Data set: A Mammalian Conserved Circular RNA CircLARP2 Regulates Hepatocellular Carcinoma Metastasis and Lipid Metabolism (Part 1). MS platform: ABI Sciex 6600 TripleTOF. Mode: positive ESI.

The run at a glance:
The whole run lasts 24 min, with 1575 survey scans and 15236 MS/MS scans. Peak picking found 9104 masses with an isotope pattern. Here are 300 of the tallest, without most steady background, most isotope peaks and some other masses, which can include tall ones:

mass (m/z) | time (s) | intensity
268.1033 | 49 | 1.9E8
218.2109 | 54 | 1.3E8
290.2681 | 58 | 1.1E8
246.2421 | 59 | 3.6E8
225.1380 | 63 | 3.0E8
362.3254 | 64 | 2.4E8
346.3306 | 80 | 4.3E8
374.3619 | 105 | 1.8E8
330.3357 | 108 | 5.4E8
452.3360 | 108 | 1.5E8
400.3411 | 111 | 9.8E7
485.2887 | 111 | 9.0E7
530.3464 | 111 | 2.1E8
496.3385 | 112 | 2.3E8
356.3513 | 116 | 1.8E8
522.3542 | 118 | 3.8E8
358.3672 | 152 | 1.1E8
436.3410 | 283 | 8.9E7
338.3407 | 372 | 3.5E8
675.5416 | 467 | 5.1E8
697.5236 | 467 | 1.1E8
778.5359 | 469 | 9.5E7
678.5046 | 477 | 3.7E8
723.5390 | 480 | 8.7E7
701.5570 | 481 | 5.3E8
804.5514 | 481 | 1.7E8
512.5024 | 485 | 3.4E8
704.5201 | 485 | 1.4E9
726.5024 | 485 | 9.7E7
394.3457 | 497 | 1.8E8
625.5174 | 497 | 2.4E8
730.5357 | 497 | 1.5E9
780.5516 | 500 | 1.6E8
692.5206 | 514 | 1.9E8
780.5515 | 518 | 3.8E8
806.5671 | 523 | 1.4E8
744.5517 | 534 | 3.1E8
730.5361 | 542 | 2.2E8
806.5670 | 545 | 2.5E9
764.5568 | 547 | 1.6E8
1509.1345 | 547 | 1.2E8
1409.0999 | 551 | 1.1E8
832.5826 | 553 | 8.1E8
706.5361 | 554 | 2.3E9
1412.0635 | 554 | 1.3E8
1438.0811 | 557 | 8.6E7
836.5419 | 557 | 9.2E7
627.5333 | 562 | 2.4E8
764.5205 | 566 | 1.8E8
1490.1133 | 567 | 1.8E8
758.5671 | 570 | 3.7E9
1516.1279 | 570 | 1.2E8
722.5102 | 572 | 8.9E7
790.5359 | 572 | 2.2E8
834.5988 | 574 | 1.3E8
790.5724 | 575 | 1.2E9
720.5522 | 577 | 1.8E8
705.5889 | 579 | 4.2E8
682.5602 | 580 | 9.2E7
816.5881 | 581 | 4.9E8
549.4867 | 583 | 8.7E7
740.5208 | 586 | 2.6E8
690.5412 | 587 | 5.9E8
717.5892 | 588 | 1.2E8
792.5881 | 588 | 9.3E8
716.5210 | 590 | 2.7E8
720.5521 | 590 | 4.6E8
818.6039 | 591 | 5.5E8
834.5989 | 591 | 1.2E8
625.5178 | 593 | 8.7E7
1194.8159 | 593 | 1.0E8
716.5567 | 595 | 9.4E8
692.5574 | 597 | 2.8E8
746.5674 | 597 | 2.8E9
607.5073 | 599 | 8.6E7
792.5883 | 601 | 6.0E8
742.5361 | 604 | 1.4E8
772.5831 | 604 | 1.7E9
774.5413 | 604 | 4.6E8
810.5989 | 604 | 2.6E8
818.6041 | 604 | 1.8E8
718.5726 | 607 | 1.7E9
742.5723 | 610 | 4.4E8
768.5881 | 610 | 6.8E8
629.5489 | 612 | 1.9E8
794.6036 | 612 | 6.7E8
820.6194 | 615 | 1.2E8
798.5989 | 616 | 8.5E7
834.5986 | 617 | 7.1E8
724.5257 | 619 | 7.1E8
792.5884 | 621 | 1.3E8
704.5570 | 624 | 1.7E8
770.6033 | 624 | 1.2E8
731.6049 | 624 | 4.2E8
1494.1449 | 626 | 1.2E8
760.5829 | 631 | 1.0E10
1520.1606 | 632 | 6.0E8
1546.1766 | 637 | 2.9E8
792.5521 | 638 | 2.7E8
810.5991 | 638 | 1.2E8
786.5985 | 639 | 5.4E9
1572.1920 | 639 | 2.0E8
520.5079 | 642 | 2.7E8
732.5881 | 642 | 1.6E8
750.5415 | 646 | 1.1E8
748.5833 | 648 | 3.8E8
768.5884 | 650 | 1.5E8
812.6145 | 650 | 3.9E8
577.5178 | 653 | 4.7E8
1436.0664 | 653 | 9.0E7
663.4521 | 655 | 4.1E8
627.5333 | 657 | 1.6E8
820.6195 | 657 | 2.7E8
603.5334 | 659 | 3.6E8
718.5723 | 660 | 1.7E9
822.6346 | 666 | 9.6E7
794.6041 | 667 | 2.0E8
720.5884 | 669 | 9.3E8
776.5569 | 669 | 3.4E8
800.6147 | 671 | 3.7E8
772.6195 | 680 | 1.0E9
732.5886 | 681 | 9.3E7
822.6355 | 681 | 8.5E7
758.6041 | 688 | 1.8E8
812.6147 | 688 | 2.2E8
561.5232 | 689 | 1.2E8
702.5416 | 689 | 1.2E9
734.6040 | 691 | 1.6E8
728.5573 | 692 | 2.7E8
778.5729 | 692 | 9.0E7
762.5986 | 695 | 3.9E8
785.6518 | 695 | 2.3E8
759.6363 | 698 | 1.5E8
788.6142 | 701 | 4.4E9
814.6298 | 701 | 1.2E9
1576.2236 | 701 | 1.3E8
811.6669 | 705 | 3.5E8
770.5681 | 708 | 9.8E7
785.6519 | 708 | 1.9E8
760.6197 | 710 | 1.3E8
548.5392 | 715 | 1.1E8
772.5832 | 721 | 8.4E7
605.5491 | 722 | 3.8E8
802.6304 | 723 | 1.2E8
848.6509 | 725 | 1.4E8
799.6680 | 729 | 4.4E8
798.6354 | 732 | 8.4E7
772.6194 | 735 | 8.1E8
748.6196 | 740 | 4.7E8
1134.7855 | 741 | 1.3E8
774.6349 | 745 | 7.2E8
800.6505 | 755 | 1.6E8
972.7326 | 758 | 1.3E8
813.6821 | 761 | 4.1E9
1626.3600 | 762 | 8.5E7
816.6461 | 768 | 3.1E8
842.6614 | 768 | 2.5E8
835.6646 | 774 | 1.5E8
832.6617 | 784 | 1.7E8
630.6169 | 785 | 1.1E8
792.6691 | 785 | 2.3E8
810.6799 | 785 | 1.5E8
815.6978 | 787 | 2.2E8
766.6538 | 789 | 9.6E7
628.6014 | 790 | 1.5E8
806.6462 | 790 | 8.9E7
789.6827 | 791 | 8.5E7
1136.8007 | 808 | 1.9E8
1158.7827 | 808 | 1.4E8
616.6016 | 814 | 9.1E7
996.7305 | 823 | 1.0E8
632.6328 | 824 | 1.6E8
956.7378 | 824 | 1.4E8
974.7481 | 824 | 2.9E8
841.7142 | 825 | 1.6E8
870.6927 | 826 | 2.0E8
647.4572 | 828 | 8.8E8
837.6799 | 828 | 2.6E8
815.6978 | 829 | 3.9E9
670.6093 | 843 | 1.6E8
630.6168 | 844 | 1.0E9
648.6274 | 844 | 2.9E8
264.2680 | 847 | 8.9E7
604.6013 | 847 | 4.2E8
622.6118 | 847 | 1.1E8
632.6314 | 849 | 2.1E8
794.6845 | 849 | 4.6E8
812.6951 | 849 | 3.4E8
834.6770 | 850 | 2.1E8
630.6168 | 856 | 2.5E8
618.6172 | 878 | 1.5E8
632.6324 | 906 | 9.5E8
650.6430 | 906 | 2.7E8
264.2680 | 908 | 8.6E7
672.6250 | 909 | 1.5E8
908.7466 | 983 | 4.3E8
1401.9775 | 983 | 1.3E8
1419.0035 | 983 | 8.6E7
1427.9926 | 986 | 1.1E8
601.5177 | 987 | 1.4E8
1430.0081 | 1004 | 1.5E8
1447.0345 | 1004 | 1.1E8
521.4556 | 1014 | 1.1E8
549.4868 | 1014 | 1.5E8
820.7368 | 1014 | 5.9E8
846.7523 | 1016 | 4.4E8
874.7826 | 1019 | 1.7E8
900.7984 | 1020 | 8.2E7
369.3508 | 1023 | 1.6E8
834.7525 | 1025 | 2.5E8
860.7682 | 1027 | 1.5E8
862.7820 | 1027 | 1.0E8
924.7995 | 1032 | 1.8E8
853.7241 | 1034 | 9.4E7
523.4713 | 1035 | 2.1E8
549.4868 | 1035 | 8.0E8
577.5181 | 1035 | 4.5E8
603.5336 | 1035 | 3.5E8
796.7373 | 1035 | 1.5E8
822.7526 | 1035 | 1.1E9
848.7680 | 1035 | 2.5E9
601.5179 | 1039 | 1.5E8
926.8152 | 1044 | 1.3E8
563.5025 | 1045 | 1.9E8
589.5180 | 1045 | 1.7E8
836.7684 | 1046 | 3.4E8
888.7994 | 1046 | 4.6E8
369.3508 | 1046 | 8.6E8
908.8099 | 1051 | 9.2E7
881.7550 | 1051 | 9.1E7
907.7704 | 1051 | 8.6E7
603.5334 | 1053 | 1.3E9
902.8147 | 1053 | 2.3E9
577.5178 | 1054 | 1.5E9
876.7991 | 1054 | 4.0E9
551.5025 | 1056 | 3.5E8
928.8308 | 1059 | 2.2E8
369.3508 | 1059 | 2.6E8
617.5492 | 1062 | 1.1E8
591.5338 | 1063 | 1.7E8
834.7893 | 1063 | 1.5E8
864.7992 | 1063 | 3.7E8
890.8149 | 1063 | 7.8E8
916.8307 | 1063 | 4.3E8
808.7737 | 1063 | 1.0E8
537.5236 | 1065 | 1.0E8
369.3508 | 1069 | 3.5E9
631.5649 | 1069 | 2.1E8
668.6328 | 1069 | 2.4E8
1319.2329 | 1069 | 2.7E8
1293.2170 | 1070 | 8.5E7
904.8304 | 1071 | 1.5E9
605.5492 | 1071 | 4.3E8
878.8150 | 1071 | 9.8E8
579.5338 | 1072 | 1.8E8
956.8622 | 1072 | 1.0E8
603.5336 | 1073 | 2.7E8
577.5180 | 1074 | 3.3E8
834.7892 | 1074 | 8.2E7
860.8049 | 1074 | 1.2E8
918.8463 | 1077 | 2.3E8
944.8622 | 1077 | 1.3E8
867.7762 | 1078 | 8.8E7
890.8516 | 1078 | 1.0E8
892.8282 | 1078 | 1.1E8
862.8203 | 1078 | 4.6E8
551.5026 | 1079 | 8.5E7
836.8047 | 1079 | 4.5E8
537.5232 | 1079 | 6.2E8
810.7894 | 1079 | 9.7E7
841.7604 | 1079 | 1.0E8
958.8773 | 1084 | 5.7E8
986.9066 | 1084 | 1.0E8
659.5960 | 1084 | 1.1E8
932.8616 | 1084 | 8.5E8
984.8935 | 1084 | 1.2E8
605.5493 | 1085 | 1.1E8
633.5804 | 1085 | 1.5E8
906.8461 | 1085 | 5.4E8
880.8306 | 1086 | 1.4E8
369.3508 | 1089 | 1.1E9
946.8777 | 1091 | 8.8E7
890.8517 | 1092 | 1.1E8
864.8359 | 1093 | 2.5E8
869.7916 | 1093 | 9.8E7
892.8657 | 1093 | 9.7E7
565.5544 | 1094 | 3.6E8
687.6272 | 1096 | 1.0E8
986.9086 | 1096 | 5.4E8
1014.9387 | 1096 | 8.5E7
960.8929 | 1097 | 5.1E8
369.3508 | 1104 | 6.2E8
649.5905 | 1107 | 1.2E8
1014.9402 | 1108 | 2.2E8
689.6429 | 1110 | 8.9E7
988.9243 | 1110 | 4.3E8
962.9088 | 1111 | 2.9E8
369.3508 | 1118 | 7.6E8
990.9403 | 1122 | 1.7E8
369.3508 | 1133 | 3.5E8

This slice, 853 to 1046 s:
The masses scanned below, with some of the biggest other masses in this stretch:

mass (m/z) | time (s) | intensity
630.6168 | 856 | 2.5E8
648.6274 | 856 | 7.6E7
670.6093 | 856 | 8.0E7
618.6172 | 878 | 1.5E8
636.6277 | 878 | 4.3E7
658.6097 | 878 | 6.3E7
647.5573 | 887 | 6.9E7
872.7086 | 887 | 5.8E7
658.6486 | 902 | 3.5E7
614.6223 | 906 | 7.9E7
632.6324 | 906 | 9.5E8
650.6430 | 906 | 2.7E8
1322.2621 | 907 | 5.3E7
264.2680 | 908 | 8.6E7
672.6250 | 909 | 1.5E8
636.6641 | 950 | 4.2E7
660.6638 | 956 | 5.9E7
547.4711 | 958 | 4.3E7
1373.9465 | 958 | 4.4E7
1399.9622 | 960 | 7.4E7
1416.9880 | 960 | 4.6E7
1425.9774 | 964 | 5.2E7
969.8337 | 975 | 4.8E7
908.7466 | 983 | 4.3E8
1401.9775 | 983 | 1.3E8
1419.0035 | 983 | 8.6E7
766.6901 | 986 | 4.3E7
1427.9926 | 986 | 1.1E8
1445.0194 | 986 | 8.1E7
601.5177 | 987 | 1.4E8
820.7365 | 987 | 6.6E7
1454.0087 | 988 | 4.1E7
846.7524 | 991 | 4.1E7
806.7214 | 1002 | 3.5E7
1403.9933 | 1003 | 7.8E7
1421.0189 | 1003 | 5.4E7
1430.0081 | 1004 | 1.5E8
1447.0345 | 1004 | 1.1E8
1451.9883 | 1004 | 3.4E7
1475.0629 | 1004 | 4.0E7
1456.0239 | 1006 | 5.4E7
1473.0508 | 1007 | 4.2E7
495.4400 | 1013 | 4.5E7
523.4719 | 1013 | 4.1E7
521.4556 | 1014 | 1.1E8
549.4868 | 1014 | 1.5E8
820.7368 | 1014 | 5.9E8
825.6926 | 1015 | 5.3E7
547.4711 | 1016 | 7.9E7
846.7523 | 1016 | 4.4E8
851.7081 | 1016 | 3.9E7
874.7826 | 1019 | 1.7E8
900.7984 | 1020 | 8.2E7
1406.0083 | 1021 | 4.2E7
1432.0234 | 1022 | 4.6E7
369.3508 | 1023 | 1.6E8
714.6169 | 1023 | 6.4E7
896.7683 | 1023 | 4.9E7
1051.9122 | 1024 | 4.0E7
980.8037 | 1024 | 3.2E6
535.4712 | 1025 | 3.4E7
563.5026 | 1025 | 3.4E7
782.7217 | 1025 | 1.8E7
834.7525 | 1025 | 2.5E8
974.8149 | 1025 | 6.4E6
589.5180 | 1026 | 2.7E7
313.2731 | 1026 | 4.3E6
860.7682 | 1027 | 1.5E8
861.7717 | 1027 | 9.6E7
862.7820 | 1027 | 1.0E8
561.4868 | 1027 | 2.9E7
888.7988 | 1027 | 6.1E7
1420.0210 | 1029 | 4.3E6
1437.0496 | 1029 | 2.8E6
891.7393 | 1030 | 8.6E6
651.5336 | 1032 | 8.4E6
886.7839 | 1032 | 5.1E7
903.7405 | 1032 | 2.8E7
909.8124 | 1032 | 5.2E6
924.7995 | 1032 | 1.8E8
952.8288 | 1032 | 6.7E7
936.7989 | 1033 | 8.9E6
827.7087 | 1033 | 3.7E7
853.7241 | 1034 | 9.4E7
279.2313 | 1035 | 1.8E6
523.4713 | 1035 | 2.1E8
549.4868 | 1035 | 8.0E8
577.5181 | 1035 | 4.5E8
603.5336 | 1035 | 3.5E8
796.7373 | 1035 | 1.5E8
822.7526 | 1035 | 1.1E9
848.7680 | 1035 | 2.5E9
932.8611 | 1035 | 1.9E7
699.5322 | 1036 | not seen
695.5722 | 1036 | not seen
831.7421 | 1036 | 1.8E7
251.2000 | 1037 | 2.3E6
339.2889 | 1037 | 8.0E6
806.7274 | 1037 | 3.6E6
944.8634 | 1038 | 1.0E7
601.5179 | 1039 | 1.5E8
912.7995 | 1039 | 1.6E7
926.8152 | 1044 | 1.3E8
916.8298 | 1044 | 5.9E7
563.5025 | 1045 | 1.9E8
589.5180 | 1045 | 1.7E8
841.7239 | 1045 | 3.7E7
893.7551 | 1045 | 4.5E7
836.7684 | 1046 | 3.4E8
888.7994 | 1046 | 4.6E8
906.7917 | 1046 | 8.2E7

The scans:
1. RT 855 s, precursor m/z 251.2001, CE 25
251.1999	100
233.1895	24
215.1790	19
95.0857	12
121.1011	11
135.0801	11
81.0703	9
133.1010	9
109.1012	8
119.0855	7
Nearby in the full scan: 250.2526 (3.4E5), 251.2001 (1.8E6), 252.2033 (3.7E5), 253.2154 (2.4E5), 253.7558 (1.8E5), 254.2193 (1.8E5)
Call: The ion is C16H27O2+. (p = 1.00).
Annotated peaks: 81.0703 = C6H9+; 95.0857 = C7H11+; 109.1012 = C8H13+; 119.0855 = C9H11+; 121.1011 = C9H13+; 133.1010 = C10H13+; 135.0801 = C9H11O+; 215.1790 = C16H23+ (loss of 2 H2O); 233.1895 = C16H25O+ (loss of H2O); 251.1999 = C16H27O2+ (precursor)

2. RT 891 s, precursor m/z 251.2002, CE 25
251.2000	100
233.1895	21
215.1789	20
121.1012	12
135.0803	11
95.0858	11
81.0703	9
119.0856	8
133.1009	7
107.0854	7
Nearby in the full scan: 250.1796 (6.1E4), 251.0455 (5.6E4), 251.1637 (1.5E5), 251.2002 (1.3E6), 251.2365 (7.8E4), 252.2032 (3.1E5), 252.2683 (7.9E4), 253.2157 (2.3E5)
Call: The ion is C16H27O2+. (p = 1.00).
Annotated peaks: 81.0703 = C6H9+; 95.0858 = C7H11+; 107.0854 = C8H11+; 119.0856 = C9H11+; 121.1012 = C9H13+; 133.1009 = C10H13+; 135.0803 = C9H11O+; 215.1789 = C16H23+ (loss of 2 H2O); 233.1895 = C16H25O+ (loss of H2O); 251.2000 = C16H27O2+ (precursor)

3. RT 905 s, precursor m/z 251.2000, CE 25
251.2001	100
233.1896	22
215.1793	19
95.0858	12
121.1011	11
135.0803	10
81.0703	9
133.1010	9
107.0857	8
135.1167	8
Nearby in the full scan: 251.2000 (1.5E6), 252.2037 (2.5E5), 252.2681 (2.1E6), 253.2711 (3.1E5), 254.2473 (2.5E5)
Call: The ion is C16H27O2+. (p = 1.00).
Annotated peaks: 81.0703 = C6H9+; 95.0858 = C7H11+; 107.0857 = C8H11+; 121.1011 = C9H13+; 133.1010 = C10H13+; 135.0803 = C9H11O+; 135.1167 = C10H15+; 215.1793 = C16H23+ (loss of 2 H2O); 233.1896 = C16H25O+ (loss of H2O); 251.2001 = C16H27O2+ (precursor)

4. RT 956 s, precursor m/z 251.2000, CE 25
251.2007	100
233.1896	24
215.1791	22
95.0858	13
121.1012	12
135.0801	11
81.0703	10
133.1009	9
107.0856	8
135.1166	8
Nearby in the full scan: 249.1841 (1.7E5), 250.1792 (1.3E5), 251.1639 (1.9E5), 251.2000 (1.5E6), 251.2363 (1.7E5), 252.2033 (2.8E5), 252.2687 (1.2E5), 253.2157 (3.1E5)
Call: The ion is C16H27O2+. (p = 1.00).
Annotated peaks: 81.0703 = C6H9+; 95.0858 = C7H11+; 107.0856 = C8H11+; 121.1012 = C9H13+; 133.1009 = C10H13+; 135.0801 = C9H11O+; 135.1166 = C10H15+; 215.1791 = C16H23+ (loss of 2 H2O); 233.1896 = C16H25O+ (loss of H2O); 251.2007 = C16H27O2+ (precursor)

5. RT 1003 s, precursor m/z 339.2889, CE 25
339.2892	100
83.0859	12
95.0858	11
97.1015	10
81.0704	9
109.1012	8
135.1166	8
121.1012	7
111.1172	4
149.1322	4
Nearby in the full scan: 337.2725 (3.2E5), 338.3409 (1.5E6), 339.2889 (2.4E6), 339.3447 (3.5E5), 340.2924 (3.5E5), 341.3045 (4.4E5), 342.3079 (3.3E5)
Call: The ion is C21H39O3+. (p = 1.00). Class: Glycerolipids. Possibly formed in the source.
Annotated peaks: 81.0704 = C6H9+; 83.0859 = C6H11+; 95.0858 = C7H11+; 97.1015 = C7H13+; 109.1012 = C8H13+; 111.1172 = C8H15+; 121.1012 = C9H13+; 135.1166 = C10H15+; 149.1322 = C11H17+; 339.2892 = C21H39O3+ (precursor)

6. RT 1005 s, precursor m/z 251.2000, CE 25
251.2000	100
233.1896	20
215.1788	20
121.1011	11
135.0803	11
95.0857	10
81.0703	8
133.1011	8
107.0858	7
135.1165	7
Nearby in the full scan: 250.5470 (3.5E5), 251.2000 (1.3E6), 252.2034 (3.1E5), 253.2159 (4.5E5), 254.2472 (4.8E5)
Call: The ion is C16H27O2+. (p = 1.00).
Annotated peaks: 81.0703 = C6H9+; 95.0857 = C7H11+; 107.0858 = C8H11+; 121.1011 = C9H13+; 133.1011 = C10H13+; 135.0803 = C9H11O+; 135.1165 = C10H15+; 215.1788 = C16H23+ (loss of 2 H2O); 233.1896 = C16H25O+ (loss of H2O); 251.2000 = C16H27O2+ (precursor)

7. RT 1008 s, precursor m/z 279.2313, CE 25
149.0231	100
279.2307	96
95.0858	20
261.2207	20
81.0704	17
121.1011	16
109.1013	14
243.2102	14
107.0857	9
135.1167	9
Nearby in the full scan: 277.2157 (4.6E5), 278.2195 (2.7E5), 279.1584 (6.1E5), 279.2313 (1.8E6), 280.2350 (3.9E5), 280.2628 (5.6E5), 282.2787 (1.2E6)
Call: The ion is C18H31O2+. (p = 1.00). Class: Fatty Acyls.
Annotated peaks: 81.0704 = C6H9+; 95.0858 = C7H11+; 107.0857 = C8H11+; 109.1013 = C8H13+; 121.1011 = C9H13+; 135.1167 = C10H15+; 243.2102 = C18H27+ (loss of 2 H2O); 261.2207 = C18H29O+ (loss of H2O); 279.2307 = C18H31O2+ (precursor)

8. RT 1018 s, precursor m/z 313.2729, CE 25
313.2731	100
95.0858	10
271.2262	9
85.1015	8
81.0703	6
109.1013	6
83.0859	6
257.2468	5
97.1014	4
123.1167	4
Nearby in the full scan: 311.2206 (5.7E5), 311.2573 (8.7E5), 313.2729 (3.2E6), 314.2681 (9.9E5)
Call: The ion is C19H37O3+. Possibly formed in the source. (p = 1.00).
Annotated peaks: 81.0703 = C6H9+; 83.0859 = C6H11+; 85.1015 = C6H13+; 95.0858 = C7H11+; 97.1014 = C7H13+; 109.1013 = C8H13+; 123.1167 = C9H15+; 257.2468 = C16H33O2+ (loss of C3H4O); 271.2262 = C16H31O3+ (loss of C3H6); 313.2731 = C19H37O3+ (precursor)

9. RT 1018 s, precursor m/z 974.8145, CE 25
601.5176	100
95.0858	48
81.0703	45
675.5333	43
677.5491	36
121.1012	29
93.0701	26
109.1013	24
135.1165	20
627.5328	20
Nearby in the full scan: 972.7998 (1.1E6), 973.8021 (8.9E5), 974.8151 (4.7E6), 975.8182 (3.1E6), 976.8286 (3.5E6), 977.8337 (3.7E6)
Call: [M+NH4]+ of TG 60:9, C63H104O6 (rule-based lipid annotation).
Annotated peaks: 81.0703 = C6H9+; 93.0701 = C7H9+; 95.0858 = C7H11+; 109.1013 = C8H13+; 121.1012 = C9H13+; 135.1165 = C10H15+; 601.5176 = C39H69O4+; 675.5333 = C45H71O4+; 677.5491 = C45H73O4+

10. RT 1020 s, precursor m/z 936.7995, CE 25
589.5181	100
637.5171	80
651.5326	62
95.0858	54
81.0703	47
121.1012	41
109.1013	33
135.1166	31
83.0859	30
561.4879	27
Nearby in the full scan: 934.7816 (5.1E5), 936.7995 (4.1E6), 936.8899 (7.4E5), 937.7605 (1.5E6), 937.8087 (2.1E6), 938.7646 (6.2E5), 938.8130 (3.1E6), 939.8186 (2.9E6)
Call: Level 3: TG 57:7 | C60H102O6 | [M+NH4]+.
Annotated peaks: 81.0703 = C6H9+; 83.0859 = C6H11+; 95.0858 = C7H11+; 109.1013 = C8H13+; 121.1012 = C9H13+; 135.1166 = C10H15+; 561.4879 = C36H65O4+; 589.5181 = C38H69O4+

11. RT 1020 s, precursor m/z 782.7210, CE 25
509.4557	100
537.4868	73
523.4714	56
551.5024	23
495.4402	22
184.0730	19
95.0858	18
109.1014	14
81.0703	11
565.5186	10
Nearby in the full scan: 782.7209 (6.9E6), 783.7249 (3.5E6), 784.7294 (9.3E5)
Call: [M+NH4]+ of TG 45:0, C48H92O6 (rule-based lipid annotation).
Annotated peaks: 81.0703 = C6H9+; 95.0858 = C7H11+; 109.1014 = C8H13+; 495.4402 = C31H59O4+; 509.4557 = C32H61O4+; 523.4714 = C33H63O4+; 537.4868 = C34H65O4+; 551.5024 = C35H67O4+; 565.5186 = C36H69O4+

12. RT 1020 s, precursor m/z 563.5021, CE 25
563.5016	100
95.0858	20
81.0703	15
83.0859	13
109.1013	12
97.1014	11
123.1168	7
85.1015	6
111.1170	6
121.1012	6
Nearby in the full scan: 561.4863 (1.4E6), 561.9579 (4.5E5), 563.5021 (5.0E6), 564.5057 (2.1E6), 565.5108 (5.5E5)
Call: The ion is C36H67O4+. (p = 0.99). Class: Glycerolipids.
Annotated peaks: 81.0703 = C6H9+; 83.0859 = C6H11+; 85.1015 = C6H13+; 95.0858 = C7H11+; 97.1014 = C7H13+; 109.1013 = C8H13+; 111.1170 = C8H15+; 121.1012 = C9H13+; 123.1168 = C9H15+; 563.5016 = C36H67O4+ (precursor)

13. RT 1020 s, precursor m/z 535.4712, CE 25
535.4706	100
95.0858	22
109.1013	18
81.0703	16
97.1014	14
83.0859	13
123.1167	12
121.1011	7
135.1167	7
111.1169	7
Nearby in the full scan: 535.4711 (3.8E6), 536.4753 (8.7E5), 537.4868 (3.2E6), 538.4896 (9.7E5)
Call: The ion is C34H63O4+. (p = 0.99). Class: Glycerolipids.
Annotated peaks: 81.0703 = C6H9+; 83.0859 = C6H11+; 95.0858 = C7H11+; 97.1014 = C7H13+; 109.1013 = C8H13+; 111.1169 = C8H15+; 121.1011 = C9H13+; 123.1167 = C9H15+; 135.1167 = C10H15+; 535.4706 = C34H63O4+ (precursor)

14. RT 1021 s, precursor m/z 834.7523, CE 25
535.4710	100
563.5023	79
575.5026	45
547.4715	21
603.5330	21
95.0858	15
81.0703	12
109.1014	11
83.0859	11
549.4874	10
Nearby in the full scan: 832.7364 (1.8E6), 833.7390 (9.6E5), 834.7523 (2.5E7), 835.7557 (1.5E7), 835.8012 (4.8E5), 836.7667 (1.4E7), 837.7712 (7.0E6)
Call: Level 3: TG 49:2 | C52H96O6 | [M+NH4]+.
Annotated peaks: 81.0703 = C6H9+; 83.0859 = C6H11+; 95.0858 = C7H11+; 109.1014 = C8H13+; 535.4710 = C34H63O4+; 547.4715 = C35H63O4+; 549.4874 = C35H65O4+; 563.5023 = C36H67O4+; 575.5026 = C37H67O4+

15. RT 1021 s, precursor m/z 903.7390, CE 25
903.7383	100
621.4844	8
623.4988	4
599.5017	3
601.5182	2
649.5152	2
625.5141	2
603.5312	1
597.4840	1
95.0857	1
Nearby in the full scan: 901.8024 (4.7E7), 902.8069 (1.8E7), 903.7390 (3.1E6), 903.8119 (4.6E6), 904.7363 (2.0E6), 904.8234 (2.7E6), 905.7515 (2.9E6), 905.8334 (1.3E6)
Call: Likely formula C57H100O6 ([M+Na]+, ion C57H100NaO6+). (p = 0.91). Class: Glycerolipids.
Annotated peaks: 95.0857 = C7H11+; 597.4840 = C37H66NaO4+; 599.5017 = C37H68NaO4+; 603.5312 = C37H72NaO4+; 621.4844 = C39H66NaO4+; 649.5152 = C41H70NaO4+; 903.7383 = C57H100NaO6+ (precursor)

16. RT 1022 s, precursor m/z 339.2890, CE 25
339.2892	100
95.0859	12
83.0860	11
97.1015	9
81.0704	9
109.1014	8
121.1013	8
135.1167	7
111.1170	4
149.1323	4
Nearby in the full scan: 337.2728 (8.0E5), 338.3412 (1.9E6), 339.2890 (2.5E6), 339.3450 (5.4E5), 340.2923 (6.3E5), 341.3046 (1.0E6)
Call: The ion is C21H39O3+. (p = 1.00). Class: Glycerolipids. Possibly formed in the source.
Annotated peaks: 81.0704 = C6H9+; 83.0860 = C6H11+; 95.0859 = C7H11+; 97.1015 = C7H13+; 109.1014 = C8H13+; 111.1170 = C8H15+; 121.1013 = C9H13+; 135.1167 = C10H15+; 149.1323 = C11H17+; 339.2892 = C21H39O3+ (precursor)

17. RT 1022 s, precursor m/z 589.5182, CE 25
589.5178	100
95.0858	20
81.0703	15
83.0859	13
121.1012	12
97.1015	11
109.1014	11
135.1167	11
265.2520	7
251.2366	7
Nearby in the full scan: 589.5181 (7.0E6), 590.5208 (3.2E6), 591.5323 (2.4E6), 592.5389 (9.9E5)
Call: The ion is C38H69O4+. (p = 0.99). Class: Glycerolipids.
Annotated peaks: 81.0703 = C6H9+; 83.0859 = C6H11+; 95.0858 = C7H11+; 97.1015 = C7H13+; 109.1014 = C8H13+; 121.1012 = C9H13+; 135.1167 = C10H15+; 251.2366 = C17H31O+; 265.2520 = C18H33O+; 589.5178 = C38H69O4+ (precursor)

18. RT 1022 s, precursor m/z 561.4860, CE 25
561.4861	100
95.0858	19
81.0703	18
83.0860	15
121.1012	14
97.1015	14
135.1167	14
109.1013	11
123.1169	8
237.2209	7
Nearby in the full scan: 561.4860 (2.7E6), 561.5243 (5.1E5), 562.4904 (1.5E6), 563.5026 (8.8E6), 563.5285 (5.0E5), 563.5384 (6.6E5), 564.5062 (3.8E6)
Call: The ion is C36H65O4+. (p = 1.00). Class: Glycerolipids.
Annotated peaks: 81.0703 = C6H9+; 83.0860 = C6H11+; 95.0858 = C7H11+; 97.1015 = C7H13+; 109.1013 = C8H13+; 121.1012 = C9H13+; 123.1169 = C9H15+; 135.1167 = C10H15+; 237.2209 = C16H29O+; 561.4861 = C36H65O4+ (precursor)

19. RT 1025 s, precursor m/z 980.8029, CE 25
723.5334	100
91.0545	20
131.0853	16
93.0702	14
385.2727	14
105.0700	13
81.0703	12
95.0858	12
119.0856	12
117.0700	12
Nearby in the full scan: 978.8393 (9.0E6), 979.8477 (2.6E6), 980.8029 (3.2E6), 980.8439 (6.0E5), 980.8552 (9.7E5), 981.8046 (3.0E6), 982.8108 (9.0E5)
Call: Best ion formula, uncertain: C65H106NO5+. Another ion of the same compound would help confirm this. (p = 0.55).
Annotated peaks: 81.0703 = C6H9+; 91.0545 = C7H7+; 93.0702 = C7H9+; 95.0858 = C7H11+; 105.0700 = C8H9+; 117.0700 = C9H9+; 119.0856 = C9H11+; 131.0853 = C10H11+; 723.5334 = C49H71O4+

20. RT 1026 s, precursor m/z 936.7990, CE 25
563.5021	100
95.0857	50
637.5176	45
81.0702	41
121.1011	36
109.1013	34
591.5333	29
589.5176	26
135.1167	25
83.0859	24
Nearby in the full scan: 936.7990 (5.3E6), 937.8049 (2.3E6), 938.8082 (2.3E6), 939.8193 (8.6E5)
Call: triacylglycerol; TG 57:7; C60H102O6; [M+NH4]+.
Annotated peaks: 81.0702 = C6H9+; 83.0859 = C6H11+; 95.0857 = C7H11+; 109.1013 = C8H13+; 121.1011 = C9H13+; 135.1167 = C10H15+; 563.5021 = C36H67O4+; 637.5176 = C42H69O4+

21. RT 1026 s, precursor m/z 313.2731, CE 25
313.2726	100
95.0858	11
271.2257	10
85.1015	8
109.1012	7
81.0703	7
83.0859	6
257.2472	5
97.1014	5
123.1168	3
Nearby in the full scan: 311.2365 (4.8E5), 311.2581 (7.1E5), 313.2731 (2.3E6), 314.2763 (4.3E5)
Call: The ion is C19H37O3+. Possibly formed in the source. (p = 1.00).
Annotated peaks: 81.0703 = C6H9+; 83.0859 = C6H11+; 85.1015 = C6H13+; 95.0858 = C7H11+; 97.1014 = C7H13+; 109.1012 = C8H13+; 123.1168 = C9H15+; 257.2472 = C16H33O2+ (loss of C3H4O); 313.2726 = C19H37O3+ (precursor)

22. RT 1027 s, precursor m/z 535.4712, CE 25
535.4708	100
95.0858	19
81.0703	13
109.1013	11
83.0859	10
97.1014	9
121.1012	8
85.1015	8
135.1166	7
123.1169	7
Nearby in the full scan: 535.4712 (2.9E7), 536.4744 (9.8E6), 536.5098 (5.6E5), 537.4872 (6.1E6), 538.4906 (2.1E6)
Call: Elutes with scan 14, whose fragments include this mass, so it may be a piece broken off in the ion source. From this scan alone: The ion is C34H63O4+. (p = 0.99). Class: Glycerolipids.
Annotated peaks: 81.0703 = C6H9+; 83.0859 = C6H11+; 85.1015 = C6H13+; 95.0858 = C7H11+; 97.1014 = C7H13+; 109.1013 = C8H13+; 121.1012 = C9H13+; 123.1169 = C9H15+; 135.1166 = C10H15+; 535.4708 = C34H63O4+ (precursor)

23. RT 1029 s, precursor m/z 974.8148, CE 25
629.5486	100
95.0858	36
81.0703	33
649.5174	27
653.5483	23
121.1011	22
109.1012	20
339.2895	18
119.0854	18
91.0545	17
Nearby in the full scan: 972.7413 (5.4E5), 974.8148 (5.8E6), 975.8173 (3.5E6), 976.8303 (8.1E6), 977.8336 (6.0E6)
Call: The ion is C63H108NO6+. (p = 0.99). Class: Glycerolipids.
Annotated peaks: 81.0703 = C6H9+; 91.0545 = C7H7+; 95.0858 = C7H11+; 109.1012 = C8H13+; 119.0854 = C9H11+; 121.1011 = C9H13+; 339.2895 = C21H39O3+

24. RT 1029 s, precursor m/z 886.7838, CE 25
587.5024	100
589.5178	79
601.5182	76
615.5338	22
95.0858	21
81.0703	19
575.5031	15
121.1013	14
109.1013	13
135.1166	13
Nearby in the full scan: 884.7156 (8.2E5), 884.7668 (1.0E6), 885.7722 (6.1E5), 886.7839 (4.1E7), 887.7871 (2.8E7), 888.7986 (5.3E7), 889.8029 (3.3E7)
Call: Level 3: TG 53:4 | C56H100O6 | [M+NH4]+.
Annotated peaks: 81.0703 = C6H9+; 95.0858 = C7H11+; 109.1013 = C8H13+; 121.1013 = C9H13+; 135.1166 = C10H15+; 575.5031 = C37H67O4+; 587.5024 = C38H67O4+; 589.5178 = C38H69O4+; 601.5182 = C39H69O4+; 615.5338 = C40H71O4+

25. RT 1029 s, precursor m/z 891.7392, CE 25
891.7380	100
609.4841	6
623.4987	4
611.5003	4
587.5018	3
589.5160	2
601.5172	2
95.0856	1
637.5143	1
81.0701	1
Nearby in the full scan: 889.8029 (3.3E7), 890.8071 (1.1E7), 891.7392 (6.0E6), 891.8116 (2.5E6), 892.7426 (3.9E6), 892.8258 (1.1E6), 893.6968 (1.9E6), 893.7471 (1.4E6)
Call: Elutes with scan 24, and together they fit one molecule, C56H100O6, as [M+NH4]+ there and [M+Na]+ here. So this ion is probably C56H100NaO6+.
Annotated peaks: 81.0701 = C6H9+; 95.0856 = C7H11+; 587.5018 = C36H68NaO4+; 589.5160 = C36H70NaO4+; 601.5172 = C37H70NaO4+; 609.4841 = C38H66NaO4+; 611.5003 = C38H68NaO4+; 891.7380 = C56H100NaO6+ (precursor)

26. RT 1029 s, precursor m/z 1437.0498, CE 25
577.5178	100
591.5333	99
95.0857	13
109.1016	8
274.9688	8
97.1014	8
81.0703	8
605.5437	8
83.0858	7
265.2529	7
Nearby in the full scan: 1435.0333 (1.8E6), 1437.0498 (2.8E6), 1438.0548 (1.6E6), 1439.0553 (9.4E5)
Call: By mass alone: 109.1016 C8H13+, 97.1014 C7H13+, 95.0857 C7H11+, 83.0858 C6H11+, 81.0703 C6H9+.

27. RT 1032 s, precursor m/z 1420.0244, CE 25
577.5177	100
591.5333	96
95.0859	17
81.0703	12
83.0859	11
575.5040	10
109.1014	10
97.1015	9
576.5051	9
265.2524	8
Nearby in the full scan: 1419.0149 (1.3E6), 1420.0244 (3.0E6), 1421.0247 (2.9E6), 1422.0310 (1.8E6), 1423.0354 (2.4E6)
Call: By mass alone: 109.1014 C8H13+, 97.1015 C7H13+, 95.0859 C7H11+, 83.0859 C6H11+, 81.0703 C6H9+.

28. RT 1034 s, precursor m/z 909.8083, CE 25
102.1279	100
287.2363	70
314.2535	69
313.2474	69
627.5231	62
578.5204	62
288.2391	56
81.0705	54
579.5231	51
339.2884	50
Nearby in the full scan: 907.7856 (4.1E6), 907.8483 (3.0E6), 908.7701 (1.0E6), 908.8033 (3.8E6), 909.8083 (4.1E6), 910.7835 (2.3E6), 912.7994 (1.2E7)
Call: By mass alone: 102.1279 C6H16N+.

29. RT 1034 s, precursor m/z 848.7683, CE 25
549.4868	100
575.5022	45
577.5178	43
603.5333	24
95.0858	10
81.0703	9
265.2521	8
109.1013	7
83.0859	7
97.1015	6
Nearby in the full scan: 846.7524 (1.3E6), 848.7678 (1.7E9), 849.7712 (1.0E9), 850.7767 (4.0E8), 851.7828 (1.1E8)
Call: [M+NH4]+ of TG 50:2, C53H98O6 (rule-based lipid annotation).
Annotated peaks: 81.0703 = C6H9+; 83.0859 = C6H11+; 95.0858 = C7H11+; 97.1015 = C7H13+; 109.1013 = C8H13+; 265.2521 = C18H33O+; 549.4868 = C35H65O4+; 575.5022 = C37H67O4+; 577.5178 = C37H69O4+; 603.5333 = C39H71O4+

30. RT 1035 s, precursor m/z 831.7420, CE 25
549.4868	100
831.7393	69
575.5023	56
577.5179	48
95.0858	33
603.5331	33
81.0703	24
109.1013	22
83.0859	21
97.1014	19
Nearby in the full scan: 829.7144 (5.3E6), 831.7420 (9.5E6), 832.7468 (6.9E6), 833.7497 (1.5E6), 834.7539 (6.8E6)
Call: Comes out with scan 29, and together they fit one molecule, C53H98O6, as [M+NH4]+ there and [M+H]+ here. Without that clue: By mass alone: 109.1013 C8H13+, 97.1014 C7H13+, 95.0858 C7H11+, 83.0859 C6H11+, 81.0703 C6H9+.

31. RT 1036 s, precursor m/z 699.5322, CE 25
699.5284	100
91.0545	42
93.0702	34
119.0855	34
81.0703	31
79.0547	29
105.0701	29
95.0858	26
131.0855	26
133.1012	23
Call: By mass alone: 133.1012 C10H13+, 131.0855 C10H11+, 119.0855 C9H11+, 105.0701 C8H9+, 95.0858 C7H11+, 93.0702 C7H9+, 91.0545 C7H7+, 81.0703 C6H9+, 79.0547 C6H7+. Tentative formulas, best first: C40H76O7P+, score 0.36; C47H71O4+, score 0.19.

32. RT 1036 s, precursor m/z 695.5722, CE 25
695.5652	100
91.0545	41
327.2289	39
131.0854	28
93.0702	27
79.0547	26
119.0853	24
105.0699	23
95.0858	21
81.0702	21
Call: By mass alone: 131.0854 C10H11+, 119.0853 C9H11+, 105.0699 C8H9+, 95.0858 C7H11+, 93.0702 C7H9+, 91.0545 C7H7+, 81.0702 C6H9+, 79.0547 C6H7+.

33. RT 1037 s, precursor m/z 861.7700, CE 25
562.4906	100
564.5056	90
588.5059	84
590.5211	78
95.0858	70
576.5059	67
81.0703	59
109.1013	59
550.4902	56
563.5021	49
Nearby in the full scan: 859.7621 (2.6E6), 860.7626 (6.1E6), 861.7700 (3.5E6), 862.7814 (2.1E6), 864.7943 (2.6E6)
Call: The ion is C54H102NO6+. What was isolated is the M+1 isotope of that ion.

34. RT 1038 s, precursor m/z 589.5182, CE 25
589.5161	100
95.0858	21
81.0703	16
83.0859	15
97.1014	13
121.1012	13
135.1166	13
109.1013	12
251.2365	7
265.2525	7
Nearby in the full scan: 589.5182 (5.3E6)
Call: The ion is C38H69O4+. (p = 0.99). Class: Glycerolipids.
Annotated peaks: 81.0703 = C6H9+; 83.0859 = C6H11+; 95.0858 = C7H11+; 97.1014 = C7H13+; 109.1013 = C8H13+; 121.1012 = C9H13+; 135.1166 = C10H15+; 251.2365 = C17H31O+; 265.2525 = C18H33O+; 589.5161 = C38H69O4+ (precursor)

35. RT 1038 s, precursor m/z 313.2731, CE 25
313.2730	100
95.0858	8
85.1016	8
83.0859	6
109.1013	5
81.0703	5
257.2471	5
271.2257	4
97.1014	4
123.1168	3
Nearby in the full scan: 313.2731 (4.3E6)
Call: The ion is C19H37O3+. Possibly formed in the source. (p = 1.00).
Annotated peaks: 81.0703 = C6H9+; 83.0859 = C6H11+; 85.1016 = C6H13+; 95.0858 = C7H11+; 97.1014 = C7H13+; 109.1013 = C8H13+; 123.1168 = C9H15+; 257.2471 = C16H33O2+ (loss of C3H4O); 313.2730 = C19H37O3+ (precursor)

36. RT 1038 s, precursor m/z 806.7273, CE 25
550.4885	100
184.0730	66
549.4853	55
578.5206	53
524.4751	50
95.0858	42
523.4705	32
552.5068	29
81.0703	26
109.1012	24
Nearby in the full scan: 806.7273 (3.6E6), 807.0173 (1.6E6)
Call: By mass alone: 109.1012 C8H13+, 95.0858 C7H11+, 81.0703 C6H9+.

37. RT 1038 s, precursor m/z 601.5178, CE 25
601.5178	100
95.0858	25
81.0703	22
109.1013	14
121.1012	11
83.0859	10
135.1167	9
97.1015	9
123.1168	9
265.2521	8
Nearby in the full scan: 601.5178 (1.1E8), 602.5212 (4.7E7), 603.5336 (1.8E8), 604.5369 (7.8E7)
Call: The ion is C39H69O4+. (p = 1.00). Class: Glycerolipids.
Annotated peaks: 81.0703 = C6H9+; 83.0859 = C6H11+; 95.0858 = C7H11+; 97.1015 = C7H13+; 109.1013 = C8H13+; 121.1012 = C9H13+; 123.1168 = C9H15+; 135.1167 = C10H15+; 265.2521 = C18H33O+; 601.5178 = C39H69O4+ (precursor)

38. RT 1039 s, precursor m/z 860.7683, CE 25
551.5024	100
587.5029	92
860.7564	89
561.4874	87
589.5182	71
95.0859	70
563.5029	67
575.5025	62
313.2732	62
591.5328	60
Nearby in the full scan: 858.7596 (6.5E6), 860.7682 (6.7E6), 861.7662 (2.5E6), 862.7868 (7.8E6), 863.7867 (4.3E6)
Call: triacylglycerol; TG 51:3; C54H98O6; [M+NH4]+.
Annotated peaks: 95.0859 = C7H11+; 313.2732 = C19H37O3+; 551.5024 = C35H67O4+; 561.4874 = C36H65O4+; 563.5029 = C36H67O4+; 575.5025 = C37H67O4+; 587.5029 = C38H67O4+; 589.5182 = C38H69O4+

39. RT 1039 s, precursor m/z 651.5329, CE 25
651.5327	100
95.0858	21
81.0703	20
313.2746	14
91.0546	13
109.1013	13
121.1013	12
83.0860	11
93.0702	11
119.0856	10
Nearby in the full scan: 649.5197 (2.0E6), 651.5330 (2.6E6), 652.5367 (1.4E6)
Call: Best ion formula, uncertain: C43H71O4+.
Annotated peaks: 81.0703 = C6H9+; 83.0860 = C6H11+; 91.0546 = C7H7+; 93.0702 = C7H9+; 95.0858 = C7H11+; 109.1013 = C8H13+; 119.0856 = C9H11+; 121.1013 = C9H13+; 313.2746 = C19H37O3+; 651.5327 = C43H71O4+ (precursor)

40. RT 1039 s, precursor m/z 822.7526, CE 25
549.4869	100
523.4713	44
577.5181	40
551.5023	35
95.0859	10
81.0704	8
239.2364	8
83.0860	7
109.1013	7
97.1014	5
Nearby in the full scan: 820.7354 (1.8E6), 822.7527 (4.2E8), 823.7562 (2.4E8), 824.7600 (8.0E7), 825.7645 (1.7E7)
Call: Level 3: TG 48:1 | C51H96O6 | [M+NH4]+.
Annotated peaks: 81.0704 = C6H9+; 83.0860 = C6H11+; 95.0859 = C7H11+; 97.1014 = C7H13+; 109.1013 = C8H13+; 239.2364 = C16H31O+; 523.4713 = C33H63O4+; 549.4869 = C35H65O4+; 551.5023 = C35H67O4+; 577.5181 = C37H69O4+

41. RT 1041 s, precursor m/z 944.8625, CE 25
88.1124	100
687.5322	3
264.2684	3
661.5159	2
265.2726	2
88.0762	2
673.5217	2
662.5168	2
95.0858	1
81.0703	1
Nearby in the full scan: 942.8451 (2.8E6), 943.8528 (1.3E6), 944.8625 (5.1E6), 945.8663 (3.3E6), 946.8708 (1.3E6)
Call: Best ion formula, uncertain: C60H114NO6+. (p = 0.85) Class: Glycerolipids.

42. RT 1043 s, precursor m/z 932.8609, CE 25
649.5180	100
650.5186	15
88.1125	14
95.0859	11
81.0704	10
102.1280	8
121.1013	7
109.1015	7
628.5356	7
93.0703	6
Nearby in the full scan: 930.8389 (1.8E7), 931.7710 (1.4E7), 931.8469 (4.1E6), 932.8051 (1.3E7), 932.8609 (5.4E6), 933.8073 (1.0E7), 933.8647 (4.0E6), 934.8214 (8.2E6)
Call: Best ion formula, uncertain: C59H114NO6+. The spectrum may be mixed.

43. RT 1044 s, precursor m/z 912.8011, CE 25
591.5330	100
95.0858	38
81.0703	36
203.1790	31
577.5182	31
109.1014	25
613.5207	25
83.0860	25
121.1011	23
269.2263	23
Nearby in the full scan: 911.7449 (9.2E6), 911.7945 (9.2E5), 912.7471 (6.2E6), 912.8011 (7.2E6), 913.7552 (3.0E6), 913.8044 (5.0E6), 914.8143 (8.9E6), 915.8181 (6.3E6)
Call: The ion is C58H106NO6+. (p = 0.99). Class: Glycerolipids.
Annotated peaks: 81.0703 = C6H9+; 83.0860 = C6H11+; 95.0858 = C7H11+; 109.1014 = C8H13+; 121.1011 = C9H13+; 203.1790 = C15H23+; 269.2263 = C20H29+; 577.5182 = C37H69O4+; 613.5207 = C40H69O4+

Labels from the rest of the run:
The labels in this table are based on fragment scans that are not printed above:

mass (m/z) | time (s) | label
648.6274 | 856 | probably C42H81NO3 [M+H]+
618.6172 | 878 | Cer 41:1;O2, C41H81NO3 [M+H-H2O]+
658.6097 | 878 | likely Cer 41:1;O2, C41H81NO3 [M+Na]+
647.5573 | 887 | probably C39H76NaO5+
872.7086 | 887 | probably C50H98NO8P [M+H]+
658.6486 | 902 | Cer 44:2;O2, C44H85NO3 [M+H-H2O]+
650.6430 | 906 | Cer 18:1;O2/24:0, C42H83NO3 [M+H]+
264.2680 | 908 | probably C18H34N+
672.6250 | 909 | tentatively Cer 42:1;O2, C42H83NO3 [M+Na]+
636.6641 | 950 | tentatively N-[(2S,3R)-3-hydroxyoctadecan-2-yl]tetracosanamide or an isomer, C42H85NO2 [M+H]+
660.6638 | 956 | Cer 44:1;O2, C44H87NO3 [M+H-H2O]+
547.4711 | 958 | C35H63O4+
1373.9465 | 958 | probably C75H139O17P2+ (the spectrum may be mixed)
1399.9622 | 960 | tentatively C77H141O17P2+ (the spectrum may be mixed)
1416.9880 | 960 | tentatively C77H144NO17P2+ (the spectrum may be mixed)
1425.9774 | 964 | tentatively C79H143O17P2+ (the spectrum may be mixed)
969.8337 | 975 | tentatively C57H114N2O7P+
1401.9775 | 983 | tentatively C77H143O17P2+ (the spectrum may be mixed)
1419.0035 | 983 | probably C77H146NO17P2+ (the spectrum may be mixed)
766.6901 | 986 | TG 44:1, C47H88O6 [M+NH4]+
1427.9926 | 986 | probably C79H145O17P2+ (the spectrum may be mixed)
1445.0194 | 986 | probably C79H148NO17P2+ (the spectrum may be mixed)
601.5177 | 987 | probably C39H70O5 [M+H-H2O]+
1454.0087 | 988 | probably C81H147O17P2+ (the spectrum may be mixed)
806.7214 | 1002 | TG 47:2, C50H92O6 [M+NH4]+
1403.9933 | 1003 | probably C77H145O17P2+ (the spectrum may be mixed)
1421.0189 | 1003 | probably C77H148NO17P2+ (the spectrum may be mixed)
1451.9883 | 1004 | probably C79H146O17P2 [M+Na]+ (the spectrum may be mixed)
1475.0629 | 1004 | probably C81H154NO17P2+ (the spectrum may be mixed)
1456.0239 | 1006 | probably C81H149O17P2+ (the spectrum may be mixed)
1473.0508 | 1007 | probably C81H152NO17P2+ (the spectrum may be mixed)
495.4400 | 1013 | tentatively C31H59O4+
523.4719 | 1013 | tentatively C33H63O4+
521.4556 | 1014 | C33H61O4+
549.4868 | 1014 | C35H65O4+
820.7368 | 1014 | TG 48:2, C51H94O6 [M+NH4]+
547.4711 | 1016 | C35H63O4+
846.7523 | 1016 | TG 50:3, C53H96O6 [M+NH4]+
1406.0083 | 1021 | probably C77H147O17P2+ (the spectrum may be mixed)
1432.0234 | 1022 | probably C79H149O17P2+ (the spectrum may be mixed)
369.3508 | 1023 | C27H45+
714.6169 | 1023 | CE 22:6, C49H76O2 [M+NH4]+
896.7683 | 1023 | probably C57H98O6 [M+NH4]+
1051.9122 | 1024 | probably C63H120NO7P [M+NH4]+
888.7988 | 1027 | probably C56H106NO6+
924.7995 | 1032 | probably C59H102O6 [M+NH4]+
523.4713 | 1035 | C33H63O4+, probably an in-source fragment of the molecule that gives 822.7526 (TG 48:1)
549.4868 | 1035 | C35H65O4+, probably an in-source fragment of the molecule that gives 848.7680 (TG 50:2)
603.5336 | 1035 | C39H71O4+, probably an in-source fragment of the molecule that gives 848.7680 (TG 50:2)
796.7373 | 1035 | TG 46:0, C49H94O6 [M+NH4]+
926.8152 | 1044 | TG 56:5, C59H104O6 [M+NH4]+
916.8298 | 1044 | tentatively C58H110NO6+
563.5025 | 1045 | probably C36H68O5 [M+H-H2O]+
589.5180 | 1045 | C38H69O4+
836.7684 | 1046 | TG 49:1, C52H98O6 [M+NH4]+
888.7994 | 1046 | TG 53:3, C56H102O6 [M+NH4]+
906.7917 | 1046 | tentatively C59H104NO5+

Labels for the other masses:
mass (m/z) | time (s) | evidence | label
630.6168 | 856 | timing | probably [M+H-H2O]+ of the molecule that gives 648.6274 (C42H81NO3)
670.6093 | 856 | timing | probably [M+Na]+ of the molecule that gives 648.6274 (C42H81NO3)
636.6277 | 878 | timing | probably [M+H]+ of the molecule that gives 658.6097 (likely Cer 41:1;O2)
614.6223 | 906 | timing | probably [M+H-2H2O]+ of the molecule that gives 650.6430 (Cer 18:1;O2/24:0)
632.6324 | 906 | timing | probably [M+H-H2O]+ of the molecule that gives 650.6430 (Cer 18:1;O2/24:0)
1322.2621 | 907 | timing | probably [2M+Na]+ of the molecule that gives 650.6430 (Cer 18:1;O2/24:0)
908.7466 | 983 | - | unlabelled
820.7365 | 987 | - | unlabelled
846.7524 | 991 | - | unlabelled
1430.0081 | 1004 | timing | probably [M+H]+ of the molecule that gives 1451.9883 (C79H146O17P2)
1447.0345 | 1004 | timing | probably [M+NH4]+ of the molecule that gives 1451.9883 (C79H146O17P2)
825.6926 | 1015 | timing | probably [M+Na]+ of the molecule that gives 820.7368 (TG 48:2)
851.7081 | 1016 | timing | probably [M+Na]+ of the molecule that gives 846.7523 (TG 50:3)
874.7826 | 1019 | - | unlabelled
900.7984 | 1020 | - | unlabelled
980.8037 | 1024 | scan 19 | tentatively C65H106NO5+
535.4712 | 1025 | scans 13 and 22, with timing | C34H63O4+, probably an in-source fragment of the molecule that gives 834.7525 (TG 49:2)
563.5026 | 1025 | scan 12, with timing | C36H67O4+, probably an in-source fragment of the molecule that gives 834.7525 (TG 49:2)
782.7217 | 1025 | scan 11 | TG 45:0, C48H92O6 [M+NH4]+
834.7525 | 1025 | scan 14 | TG 49:2, C52H96O6 [M+NH4]+
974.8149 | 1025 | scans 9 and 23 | TG 60:9, C63H104O6 [M+NH4]+
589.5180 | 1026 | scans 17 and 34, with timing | C38H69O4+, probably an in-source fragment of the molecule that gives 860.7682 (TG 51:3)
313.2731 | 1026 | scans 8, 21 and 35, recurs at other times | C19H37O3+ (perhaps background, or a peak's tail)
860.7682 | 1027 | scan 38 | TG 51:3, C54H98O6 [M+NH4]+
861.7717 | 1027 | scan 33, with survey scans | probably an isotope peak of 860.7682
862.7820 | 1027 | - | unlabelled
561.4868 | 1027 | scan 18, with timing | C36H65O4+, probably an in-source fragment of the molecule that gives 860.7682 (TG 51:3)
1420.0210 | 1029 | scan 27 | unlabelled
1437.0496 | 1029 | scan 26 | unlabelled
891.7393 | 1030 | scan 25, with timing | probably [M+Na]+ of the molecule that gives 886.7839 (TG 53:4)
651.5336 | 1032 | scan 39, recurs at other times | tentatively C43H71O4+ (perhaps background, or a peak's tail)
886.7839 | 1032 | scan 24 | TG 53:4, C56H100O6 [M+NH4]+
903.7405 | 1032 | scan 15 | probably C57H100O6 [M+Na]+
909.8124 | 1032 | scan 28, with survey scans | probably an isotope peak of 908.8054
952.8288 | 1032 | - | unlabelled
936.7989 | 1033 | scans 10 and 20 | TG 57:7, C60H102O6 [M+NH4]+
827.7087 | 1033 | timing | probably [M+Na]+ of the molecule that gives 822.7526 (TG 48:1)
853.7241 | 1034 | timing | probably [M+Na]+ of the molecule that gives 848.7680 (TG 50:2)
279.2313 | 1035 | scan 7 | C18H31O2+
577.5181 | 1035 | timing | probably an in-source fragment of the molecule that gives 848.7680 (TG 50:2)
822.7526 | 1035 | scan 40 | TG 48:1, C51H96O6 [M+NH4]+
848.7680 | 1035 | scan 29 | TG 50:2, C53H98O6 [M+NH4]+
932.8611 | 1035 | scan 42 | tentatively C59H114NO6+ (the spectrum may be mixed)
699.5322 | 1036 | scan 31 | unlabelled
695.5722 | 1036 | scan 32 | unlabelled
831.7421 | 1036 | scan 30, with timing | probably [M+H]+ of the molecule that gives 848.7680 (TG 50:2)
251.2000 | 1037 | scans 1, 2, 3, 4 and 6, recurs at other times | C16H27O2+ (perhaps background, or a peak's tail)
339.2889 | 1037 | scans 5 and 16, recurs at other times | C21H39O3+ (perhaps background, or a peak's tail)
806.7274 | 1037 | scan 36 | unlabelled
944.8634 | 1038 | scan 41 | tentatively C60H114NO6+
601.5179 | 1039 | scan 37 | C39H69O4+
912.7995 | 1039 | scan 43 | C58H106NO6+
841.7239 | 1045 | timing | probably [M+Na]+ of the molecule that gives 836.7684 (TG 49:1)
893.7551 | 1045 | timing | probably [M+Na]+ of the molecule that gives 888.7994 (TG 53:3)

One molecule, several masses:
- At 856 s, 3 masses probably come from one molecule, C42H81NO3: 648.6274 [M+H]+, 670.6093 [M+Na]+ and 630.6168 [M+H-H2O]+.
- At 878 s, 2 masses probably come from one molecule, likely Cer 41:1;O2 (C41H81NO3): 658.6097 [M+Na]+ and 636.6277 [M+H]+.
- At 906 s, 4 masses probably come from one molecule, Cer 18:1;O2/24:0 (C42H83NO3): 650.6430 [M+H]+, 632.6324 [M+H-H2O]+, 614.6223 [M+H-2H2O]+ and 1322.2621 [2M+Na]+.
- At 1004 s, 3 masses probably come from one molecule, C79H146O17P2: 1451.9883 [M+Na]+, 1430.0081 [M+H]+ and 1447.0345 [M+NH4]+.
- At 1014 s, 2 masses probably come from one molecule, TG 48:2 (C51H94O6): 820.7368 [M+NH4]+ and 825.6926 [M+Na]+.
- At 1016 s, 2 masses probably come from one molecule, TG 50:3 (C53H96O6): 846.7523 [M+NH4]+ and 851.7081 [M+Na]+.
- At 1025 s, 3 masses probably come from one molecule, TG 49:2 (C52H96O6): 834.7525 [M+NH4]+, 535.4712 fragment and 563.5026 fragment.
- At 1027 s, 3 masses probably come from one molecule, TG 51:3 (C54H98O6): 860.7682 [M+NH4]+, 561.4868 fragment and 589.5180 fragment.
- At 1032 s, 2 masses probably come from one molecule, TG 53:4 (C56H100O6): 886.7839 [M+NH4]+ and 891.7393 [M+Na]+.
- At 1035 s, 6 masses probably come from one molecule, TG 50:2 (C53H98O6): 848.7680 [M+NH4]+, 831.7421 [M+H]+, 853.7241 [M+Na]+, 549.4868 fragment, 577.5181 fragment and 603.5336 fragment.
- At 1035 s, 3 masses probably come from one molecule, TG 48:1 (C51H96O6): 822.7526 [M+NH4]+, 827.7087 [M+Na]+ and 523.4713 fragment.
- At 1046 s, 2 masses probably come from one molecule, TG 53:3 (C56H102O6): 888.7994 [M+NH4]+ and 893.7551 [M+Na]+.
- At 1046 s, 2 masses probably come from one molecule, TG 49:1 (C52H98O6): 836.7684 [M+NH4]+ and 841.7239 [M+Na]+.